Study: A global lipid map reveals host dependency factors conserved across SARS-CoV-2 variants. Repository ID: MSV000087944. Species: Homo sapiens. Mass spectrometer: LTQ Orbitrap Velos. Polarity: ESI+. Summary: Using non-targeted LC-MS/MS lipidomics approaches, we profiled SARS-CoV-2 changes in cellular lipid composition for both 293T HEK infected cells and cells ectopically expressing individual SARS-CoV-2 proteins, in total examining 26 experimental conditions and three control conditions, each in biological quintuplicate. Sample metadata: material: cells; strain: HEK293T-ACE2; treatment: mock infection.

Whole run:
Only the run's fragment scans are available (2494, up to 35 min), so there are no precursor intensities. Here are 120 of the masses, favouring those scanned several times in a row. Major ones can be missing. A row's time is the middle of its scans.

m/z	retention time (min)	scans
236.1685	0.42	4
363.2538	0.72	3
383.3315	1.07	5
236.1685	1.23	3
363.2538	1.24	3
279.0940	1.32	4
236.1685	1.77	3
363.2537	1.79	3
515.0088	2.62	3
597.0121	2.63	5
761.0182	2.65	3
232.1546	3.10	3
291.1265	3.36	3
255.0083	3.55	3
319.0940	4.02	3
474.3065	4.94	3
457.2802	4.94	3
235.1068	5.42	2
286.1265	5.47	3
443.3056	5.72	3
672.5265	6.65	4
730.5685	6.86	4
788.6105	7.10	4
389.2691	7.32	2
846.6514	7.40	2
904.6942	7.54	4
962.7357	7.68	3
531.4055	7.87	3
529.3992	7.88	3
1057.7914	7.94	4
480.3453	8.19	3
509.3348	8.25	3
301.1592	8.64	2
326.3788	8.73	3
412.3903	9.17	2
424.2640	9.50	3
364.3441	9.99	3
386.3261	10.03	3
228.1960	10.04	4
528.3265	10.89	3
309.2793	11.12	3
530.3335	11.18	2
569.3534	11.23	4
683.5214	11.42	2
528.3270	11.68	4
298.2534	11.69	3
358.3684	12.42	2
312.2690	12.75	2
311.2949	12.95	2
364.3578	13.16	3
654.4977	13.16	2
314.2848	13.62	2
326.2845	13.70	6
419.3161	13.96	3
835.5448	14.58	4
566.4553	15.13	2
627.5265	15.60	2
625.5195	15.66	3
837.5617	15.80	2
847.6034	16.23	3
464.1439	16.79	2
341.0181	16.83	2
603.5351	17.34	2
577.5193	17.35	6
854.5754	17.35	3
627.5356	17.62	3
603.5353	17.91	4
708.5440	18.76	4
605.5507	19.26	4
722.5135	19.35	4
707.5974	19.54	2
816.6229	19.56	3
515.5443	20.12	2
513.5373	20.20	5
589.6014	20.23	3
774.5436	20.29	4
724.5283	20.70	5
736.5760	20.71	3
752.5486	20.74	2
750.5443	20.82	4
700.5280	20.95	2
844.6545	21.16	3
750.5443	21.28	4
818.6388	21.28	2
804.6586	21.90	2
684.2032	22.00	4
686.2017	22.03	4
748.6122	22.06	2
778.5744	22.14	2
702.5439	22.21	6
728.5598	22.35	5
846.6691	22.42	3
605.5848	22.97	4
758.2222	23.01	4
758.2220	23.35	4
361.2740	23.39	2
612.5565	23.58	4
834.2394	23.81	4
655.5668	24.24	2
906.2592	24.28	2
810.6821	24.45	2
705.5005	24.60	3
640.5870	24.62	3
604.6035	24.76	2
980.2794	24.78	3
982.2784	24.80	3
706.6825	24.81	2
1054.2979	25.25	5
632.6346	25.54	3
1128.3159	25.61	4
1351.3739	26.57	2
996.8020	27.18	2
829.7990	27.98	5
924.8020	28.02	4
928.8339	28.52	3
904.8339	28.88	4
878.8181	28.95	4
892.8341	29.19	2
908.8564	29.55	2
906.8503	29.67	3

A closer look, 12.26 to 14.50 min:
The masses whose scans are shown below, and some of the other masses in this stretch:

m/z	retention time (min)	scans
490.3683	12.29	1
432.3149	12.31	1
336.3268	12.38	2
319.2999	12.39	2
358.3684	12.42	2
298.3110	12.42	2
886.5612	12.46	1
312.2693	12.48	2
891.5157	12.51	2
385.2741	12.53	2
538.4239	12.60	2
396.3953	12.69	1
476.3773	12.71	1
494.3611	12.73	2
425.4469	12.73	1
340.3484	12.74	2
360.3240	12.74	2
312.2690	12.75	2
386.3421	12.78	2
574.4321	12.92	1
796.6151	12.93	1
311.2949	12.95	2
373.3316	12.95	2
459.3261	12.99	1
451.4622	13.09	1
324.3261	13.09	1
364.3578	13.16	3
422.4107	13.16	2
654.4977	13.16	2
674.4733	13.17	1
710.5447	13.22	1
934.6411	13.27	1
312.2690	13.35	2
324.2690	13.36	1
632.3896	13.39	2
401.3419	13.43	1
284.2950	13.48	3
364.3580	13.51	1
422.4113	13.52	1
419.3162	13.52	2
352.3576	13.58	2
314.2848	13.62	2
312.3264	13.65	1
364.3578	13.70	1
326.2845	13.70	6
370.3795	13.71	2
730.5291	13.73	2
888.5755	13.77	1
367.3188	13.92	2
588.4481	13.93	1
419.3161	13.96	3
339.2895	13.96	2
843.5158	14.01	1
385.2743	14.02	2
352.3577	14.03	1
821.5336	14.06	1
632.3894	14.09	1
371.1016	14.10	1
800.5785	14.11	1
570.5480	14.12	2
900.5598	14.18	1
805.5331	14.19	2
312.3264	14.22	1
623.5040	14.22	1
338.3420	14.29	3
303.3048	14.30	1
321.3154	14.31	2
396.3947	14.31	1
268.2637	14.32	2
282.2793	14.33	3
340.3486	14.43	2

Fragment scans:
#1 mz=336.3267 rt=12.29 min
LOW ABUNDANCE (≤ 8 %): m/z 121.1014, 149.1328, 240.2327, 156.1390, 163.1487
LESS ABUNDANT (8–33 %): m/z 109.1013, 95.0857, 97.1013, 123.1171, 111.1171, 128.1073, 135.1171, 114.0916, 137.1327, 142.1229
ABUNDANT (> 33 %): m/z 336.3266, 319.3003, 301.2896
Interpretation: Mass differences fit NH3 to 319.3003, H2O + NH3 to 301.2896. Fragments: 319.3003 C22H39O+, 301.2896 C22H37+. Ion formula C22H42NO+; adduct and structure open. Estimated probability 0.99.

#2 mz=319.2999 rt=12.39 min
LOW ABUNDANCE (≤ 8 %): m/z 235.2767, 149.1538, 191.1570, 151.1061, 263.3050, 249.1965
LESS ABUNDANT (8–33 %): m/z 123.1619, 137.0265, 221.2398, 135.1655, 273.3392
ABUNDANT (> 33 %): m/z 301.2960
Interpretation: Ion formula C22H39O+; adduct and structure open. A better scan would help confirm this. Much of the strong signal is not assigned to this ion.

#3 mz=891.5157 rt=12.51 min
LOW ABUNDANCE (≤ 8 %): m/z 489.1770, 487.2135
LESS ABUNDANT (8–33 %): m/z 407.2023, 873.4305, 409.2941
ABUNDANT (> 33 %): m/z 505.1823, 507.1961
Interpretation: Best ion formula, uncertain: C50H77NaO10P+. A better scan would help confirm this.

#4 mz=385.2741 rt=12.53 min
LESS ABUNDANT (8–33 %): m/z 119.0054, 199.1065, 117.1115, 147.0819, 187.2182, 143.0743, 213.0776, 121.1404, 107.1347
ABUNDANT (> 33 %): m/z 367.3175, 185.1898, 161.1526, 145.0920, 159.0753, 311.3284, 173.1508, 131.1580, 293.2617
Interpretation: Best ion formula, uncertain: C25H37O3+. Much of the strong signal is not assigned to this ion.

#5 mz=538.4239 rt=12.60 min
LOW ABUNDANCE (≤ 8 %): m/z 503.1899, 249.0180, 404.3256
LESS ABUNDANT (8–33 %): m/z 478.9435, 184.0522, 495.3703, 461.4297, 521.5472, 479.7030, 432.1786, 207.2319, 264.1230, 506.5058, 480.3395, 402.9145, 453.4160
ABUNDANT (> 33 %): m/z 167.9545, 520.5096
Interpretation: Ion formula C28H61NO6P+; adduct and structure open. A better scan would help confirm this. Much of the strong signal is not assigned to this ion.

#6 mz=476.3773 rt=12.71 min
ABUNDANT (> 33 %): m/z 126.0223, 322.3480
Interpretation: Fragment formulas: 322.3480 C22H44N+, 126.0223 C2H8NO3S+. Likely N-tetracosanoyl-taurine, CCCCCCCCCCCCCCCCCCCCCCCC(=O)NCCS(=O)(=O)O or a close isomer (C26H53NO4S, [M+H]+). Estimated probability 0.74.

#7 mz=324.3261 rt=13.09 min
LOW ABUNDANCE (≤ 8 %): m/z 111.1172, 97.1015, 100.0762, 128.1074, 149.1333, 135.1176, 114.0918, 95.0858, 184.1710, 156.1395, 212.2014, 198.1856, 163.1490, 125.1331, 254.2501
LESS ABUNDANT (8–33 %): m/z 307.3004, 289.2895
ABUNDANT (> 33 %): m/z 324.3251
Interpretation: Mass differences fit NH3 to 307.3004, H2O + NH3 to 289.2895. Peaks explained: 307.3004 C21H39O+, 289.2895 C21H37+. Likely formula C21H41NO ([M+H]+, ion C21H42NO+). Estimated probability 0.92.

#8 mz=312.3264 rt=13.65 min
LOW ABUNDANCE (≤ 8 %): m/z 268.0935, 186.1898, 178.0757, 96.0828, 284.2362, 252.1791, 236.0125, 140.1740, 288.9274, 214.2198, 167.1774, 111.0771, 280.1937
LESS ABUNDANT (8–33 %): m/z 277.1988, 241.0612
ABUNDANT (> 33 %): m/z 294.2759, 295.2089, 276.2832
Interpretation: Best ion formula, uncertain: C20H42NO+. A better scan would help confirm this. Much of the strong signal is not assigned to this ion.

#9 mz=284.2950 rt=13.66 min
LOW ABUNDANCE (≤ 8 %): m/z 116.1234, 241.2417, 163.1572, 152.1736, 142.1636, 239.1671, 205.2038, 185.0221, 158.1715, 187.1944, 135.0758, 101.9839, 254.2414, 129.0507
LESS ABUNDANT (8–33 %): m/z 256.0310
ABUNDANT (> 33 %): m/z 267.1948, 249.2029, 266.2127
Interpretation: Best ion formula, uncertain: C18H38NO+. Much of the strong signal is not assigned to this ion.

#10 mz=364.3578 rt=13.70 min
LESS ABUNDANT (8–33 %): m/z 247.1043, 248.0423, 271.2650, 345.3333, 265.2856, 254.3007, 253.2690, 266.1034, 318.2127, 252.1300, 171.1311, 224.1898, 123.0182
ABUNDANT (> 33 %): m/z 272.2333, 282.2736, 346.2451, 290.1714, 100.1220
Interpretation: Ion formula C24H46NO+; adduct and structure open. A better scan would help confirm this. Much of the strong signal is not assigned to this ion.

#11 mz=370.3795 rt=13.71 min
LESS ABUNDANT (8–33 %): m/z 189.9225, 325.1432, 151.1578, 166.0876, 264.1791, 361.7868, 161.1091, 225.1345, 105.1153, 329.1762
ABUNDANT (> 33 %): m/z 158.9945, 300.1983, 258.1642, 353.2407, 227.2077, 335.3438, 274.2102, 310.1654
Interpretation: Mass differences fit H2O + NH3 to 335.3438. No confident formula. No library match.

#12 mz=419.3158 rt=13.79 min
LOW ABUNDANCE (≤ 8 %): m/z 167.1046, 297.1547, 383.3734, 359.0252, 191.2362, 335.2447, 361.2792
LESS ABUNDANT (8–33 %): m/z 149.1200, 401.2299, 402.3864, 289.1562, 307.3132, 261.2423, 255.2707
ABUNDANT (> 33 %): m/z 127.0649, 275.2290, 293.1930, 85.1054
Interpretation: Best ion formula, uncertain: C26H43O4+. Much of the strong signal is not assigned to this ion.

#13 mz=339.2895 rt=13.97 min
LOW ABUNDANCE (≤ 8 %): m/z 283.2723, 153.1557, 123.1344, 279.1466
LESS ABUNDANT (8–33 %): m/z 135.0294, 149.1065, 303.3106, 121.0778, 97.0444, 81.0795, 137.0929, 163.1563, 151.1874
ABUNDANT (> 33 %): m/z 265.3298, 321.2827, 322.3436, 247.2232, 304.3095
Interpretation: Ion formula C21H39O3+; adduct and structure open. A better scan would help confirm this. Much of the strong signal is not assigned to this ion.

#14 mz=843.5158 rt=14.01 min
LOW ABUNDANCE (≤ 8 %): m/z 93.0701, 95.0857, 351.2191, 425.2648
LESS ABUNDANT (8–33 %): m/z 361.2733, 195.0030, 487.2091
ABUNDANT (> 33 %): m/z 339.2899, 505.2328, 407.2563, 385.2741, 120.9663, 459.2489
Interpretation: Peaks explained: 505.2328 C25H39NaO7P+, 385.2741 C25H37O3+, 339.2899 C21H39O3+. Best ion formula, uncertain: C46H77NaO10P+.

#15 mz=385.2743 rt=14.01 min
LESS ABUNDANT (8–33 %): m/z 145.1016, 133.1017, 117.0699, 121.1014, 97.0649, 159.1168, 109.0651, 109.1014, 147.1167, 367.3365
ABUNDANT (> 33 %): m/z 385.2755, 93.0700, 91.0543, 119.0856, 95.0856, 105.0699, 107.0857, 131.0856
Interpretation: Fragment formulas: 119.0856 C9H11+, 93.0700 C7H9+, 91.0543 C7H7+. Ion formula C25H37O3+; adduct and structure open. Estimated probability 1.00.

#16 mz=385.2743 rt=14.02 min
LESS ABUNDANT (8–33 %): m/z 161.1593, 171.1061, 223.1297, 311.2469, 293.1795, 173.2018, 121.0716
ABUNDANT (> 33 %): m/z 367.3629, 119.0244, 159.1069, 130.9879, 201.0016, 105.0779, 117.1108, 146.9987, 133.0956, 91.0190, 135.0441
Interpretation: Ion formula C25H37O3+; adduct and structure open. A better scan would help confirm this. Much of the strong signal is not assigned to this ion.

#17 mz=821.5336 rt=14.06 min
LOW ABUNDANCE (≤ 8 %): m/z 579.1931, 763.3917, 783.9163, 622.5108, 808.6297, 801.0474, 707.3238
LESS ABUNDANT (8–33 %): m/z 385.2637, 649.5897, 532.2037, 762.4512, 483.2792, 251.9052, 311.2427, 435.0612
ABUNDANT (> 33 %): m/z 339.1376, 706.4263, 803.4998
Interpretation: Ion formula C46H78O10P+; adduct and structure open. A better scan would help confirm this.

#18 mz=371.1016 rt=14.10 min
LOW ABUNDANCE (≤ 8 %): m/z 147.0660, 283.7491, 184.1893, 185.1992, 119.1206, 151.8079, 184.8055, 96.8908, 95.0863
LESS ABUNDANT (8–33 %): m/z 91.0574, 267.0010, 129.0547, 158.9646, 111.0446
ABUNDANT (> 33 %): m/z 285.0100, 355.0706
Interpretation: Low-mass fragments fit 147.0660 C6H11O4+, 129.0547 C6H9O3+, 111.0446 C6H7O2+. No confident formula. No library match.

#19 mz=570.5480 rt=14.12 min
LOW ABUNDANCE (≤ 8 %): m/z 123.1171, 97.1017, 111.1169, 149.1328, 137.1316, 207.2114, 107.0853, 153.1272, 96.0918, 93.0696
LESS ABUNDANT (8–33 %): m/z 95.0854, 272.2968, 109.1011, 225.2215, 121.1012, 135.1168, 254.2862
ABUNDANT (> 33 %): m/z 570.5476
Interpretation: Low-mass fragments fit 135.1168 C10H15+, 123.1171 C9H15+, 121.1012 C9H13+, 109.1011 C8H13+, 95.0854 C7H11+. No confident formula. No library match.

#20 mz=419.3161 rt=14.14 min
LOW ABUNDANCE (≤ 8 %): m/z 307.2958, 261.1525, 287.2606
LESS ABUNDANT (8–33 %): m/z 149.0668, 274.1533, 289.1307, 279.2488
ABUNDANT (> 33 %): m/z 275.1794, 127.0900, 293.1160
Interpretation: Ion formula C26H43O4+; adduct and structure open. A better scan would help confirm this. Much of the strong signal is not assigned to this ion.

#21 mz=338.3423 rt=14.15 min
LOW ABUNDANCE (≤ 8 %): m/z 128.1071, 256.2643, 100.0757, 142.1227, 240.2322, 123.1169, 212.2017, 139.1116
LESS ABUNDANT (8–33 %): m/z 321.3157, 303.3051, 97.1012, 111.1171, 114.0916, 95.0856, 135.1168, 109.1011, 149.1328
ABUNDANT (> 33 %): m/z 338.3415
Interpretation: Assigned product ions: 321.3157 C22H41O+, 303.3051 C22H39+, 97.1012 C7H13+. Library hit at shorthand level: FA 22:1 amide | C22H43NO | [M+H]+.

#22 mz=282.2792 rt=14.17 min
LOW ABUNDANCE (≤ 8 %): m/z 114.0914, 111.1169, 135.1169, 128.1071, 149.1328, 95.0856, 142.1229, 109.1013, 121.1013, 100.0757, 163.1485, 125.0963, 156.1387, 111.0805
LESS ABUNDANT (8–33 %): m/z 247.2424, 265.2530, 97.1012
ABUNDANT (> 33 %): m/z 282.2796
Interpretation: [M+H]+ of FA 18:1 amide, C18H35NO; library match, given at the level the spectrum supports.

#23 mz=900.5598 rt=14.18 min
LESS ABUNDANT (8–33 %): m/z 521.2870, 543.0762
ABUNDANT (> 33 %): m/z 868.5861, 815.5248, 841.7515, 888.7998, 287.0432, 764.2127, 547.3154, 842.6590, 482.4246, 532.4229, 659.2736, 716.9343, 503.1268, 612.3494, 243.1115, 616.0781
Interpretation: Best ion formula, uncertain: C47H83NO13P+. This ion alone may not settle the call.

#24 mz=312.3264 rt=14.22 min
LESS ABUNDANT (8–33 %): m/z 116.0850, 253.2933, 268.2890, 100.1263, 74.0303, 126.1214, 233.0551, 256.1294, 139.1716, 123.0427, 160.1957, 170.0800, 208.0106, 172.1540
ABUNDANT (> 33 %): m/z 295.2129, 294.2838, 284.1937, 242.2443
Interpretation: Ion formula C20H42NO+; adduct and structure open. A better scan would help confirm this. Much of the strong signal is not assigned to this ion.

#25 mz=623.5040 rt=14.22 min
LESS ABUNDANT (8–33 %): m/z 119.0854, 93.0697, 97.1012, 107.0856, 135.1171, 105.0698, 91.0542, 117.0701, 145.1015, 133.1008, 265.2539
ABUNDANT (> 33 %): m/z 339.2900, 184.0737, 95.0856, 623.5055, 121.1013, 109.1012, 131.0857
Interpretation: Tentative formulas, best first: C41H67O4+ 0.87. Assuming C41H67O4+: assigned product ions: 339.2900 C21H39O3+, 121.1013 C9H13+, 95.0856 C7H11+. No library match. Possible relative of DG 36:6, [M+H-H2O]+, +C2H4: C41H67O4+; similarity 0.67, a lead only.

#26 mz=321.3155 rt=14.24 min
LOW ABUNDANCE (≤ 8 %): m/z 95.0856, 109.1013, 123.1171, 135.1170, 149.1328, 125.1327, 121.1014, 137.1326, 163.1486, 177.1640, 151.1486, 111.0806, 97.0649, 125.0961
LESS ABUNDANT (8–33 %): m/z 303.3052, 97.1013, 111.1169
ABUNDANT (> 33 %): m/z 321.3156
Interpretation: Fragment formulas: 303.3052 C22H39+, 111.1169 C8H15+, 97.1013 C7H13+. Level 3: related to the [M+H-H2O]+ ion of Lactobacillic acid, CCCCCCC1CC1CCCCCCCCCC(=O)O, with +C3H6 (+42.0470 Da). 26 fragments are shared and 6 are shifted. Ion formula C22H41O+.

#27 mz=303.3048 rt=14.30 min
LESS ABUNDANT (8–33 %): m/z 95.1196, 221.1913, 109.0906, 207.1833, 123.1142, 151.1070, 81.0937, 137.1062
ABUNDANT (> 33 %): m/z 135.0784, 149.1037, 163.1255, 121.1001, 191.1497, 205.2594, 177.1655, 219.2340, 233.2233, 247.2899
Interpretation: Ion formula C22H39+; adduct and structure open. A better scan would help confirm this. Much of the strong signal is not assigned to this ion.

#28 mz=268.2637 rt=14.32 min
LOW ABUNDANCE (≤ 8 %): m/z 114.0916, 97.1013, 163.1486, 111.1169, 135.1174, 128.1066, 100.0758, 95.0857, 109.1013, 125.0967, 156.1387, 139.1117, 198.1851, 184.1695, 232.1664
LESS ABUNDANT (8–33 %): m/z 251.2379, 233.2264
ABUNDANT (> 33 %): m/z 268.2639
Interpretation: Fragments: 251.2379 C17H31O+, 233.2264 C17H29+, 114.0916 C6H12NO+, 97.1013 C7H13+. Ion formula C17H34NO+; adduct and structure open. Estimated probability 0.97. Class: Fatty Acyls.

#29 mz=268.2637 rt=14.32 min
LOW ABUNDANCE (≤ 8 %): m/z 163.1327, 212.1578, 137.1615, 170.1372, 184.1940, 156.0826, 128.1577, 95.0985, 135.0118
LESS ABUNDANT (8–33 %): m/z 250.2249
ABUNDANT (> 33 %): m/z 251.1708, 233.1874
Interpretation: Ion formula C17H34NO+; adduct and structure open. A better scan would help confirm this. Much of the strong signal is not assigned to this ion.

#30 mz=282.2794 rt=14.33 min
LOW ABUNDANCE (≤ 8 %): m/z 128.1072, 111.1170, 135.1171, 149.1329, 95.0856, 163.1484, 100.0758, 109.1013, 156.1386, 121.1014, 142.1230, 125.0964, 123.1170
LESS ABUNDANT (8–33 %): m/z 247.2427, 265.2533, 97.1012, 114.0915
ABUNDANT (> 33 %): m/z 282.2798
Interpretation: Fragments: 265.2533 C18H33O+, 247.2427 C18H31+, 114.0915 C6H12NO+, 97.1012 C7H13+. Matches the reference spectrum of FA 18:1 amide: C18H35NO, ion [M+H]+.

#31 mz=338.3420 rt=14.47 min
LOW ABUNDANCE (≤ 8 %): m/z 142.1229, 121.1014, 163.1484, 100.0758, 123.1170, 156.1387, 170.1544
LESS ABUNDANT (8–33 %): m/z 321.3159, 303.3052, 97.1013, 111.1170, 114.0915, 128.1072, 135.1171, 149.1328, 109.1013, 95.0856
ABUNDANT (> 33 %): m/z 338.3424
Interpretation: The precursor loses H3N (ammonia) to 321.3159. FA 22:1 amide, C22H43NO, [M+H]+ (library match).

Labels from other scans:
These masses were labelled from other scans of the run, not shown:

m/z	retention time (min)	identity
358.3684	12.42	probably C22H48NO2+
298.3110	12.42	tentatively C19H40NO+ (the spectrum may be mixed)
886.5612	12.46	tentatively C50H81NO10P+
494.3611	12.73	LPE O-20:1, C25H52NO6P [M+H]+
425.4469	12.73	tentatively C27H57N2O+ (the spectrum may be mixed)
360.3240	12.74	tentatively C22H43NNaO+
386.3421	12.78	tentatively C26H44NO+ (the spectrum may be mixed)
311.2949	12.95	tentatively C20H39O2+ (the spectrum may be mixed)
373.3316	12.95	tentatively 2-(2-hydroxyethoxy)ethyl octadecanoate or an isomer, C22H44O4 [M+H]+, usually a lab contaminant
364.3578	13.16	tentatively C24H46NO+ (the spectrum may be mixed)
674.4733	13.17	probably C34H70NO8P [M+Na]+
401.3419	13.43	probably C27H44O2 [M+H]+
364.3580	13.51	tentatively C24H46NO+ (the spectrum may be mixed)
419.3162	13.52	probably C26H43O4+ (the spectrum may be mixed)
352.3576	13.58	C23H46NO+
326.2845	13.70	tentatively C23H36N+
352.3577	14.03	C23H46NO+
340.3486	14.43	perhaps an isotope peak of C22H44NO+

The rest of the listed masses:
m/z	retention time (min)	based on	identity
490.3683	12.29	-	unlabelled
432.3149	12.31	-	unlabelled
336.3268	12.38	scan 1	C22H42NO+
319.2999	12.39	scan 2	probably C22H39O+ (the spectrum may be mixed)
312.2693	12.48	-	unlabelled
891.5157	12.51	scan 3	tentatively C50H77NaO10P+
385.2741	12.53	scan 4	tentatively C25H37O3+ (the spectrum may be mixed)
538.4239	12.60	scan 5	probably C28H61NO6P+ (the spectrum may be mixed)
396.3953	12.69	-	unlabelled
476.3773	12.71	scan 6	likely N-tetracosanoyl-taurine or an isomer, C26H53NO4S [M+H]+
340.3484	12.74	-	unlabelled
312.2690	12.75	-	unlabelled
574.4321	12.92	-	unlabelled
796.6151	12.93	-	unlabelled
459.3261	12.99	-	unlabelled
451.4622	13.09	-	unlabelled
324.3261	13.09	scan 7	probably C21H41NO [M+H]+
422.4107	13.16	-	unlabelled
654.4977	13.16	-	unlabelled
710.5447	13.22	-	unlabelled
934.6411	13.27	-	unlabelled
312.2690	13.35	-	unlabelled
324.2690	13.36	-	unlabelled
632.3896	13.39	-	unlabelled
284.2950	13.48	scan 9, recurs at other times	tentatively C18H38NO+ (the spectrum may be mixed) (perhaps background, or a peak's tail)
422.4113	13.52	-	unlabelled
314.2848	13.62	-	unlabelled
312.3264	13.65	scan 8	tentatively C20H42NO+ (the spectrum may be mixed)
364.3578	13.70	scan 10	probably C24H46NO+ (the spectrum may be mixed)
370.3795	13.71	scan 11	unlabelled
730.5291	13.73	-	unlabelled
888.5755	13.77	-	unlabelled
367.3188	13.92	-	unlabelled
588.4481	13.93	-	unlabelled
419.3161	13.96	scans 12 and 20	tentatively C26H43O4+ (the spectrum may be mixed)
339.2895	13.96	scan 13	probably C21H39O3+ (the spectrum may be mixed)
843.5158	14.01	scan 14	tentatively C46H77NaO10P+
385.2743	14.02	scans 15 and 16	C25H37O3+
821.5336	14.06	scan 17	probably C46H78O10P+
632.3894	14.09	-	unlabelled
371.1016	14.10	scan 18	unlabelled
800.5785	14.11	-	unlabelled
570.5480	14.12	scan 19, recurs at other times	unlabelled (perhaps background, or a peak's tail)
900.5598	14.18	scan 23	tentatively C47H83NO13P+
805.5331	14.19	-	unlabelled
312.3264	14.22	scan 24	probably C20H42NO+ (the spectrum may be mixed)
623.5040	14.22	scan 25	unlabelled
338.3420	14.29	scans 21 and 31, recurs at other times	putatively FA 22:1 amide, C22H43NO [M+H]+, usually a lab contaminant (perhaps background, or a peak's tail)
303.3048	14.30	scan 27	probably C22H39+ (the spectrum may be mixed)
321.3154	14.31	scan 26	C22H41O+
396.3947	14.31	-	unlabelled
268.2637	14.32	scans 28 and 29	C17H34NO+
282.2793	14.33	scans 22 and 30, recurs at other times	putatively FA 18:1 amide, C18H35NO [M+H]+, usually a lab contaminant (perhaps background, or a peak's tail)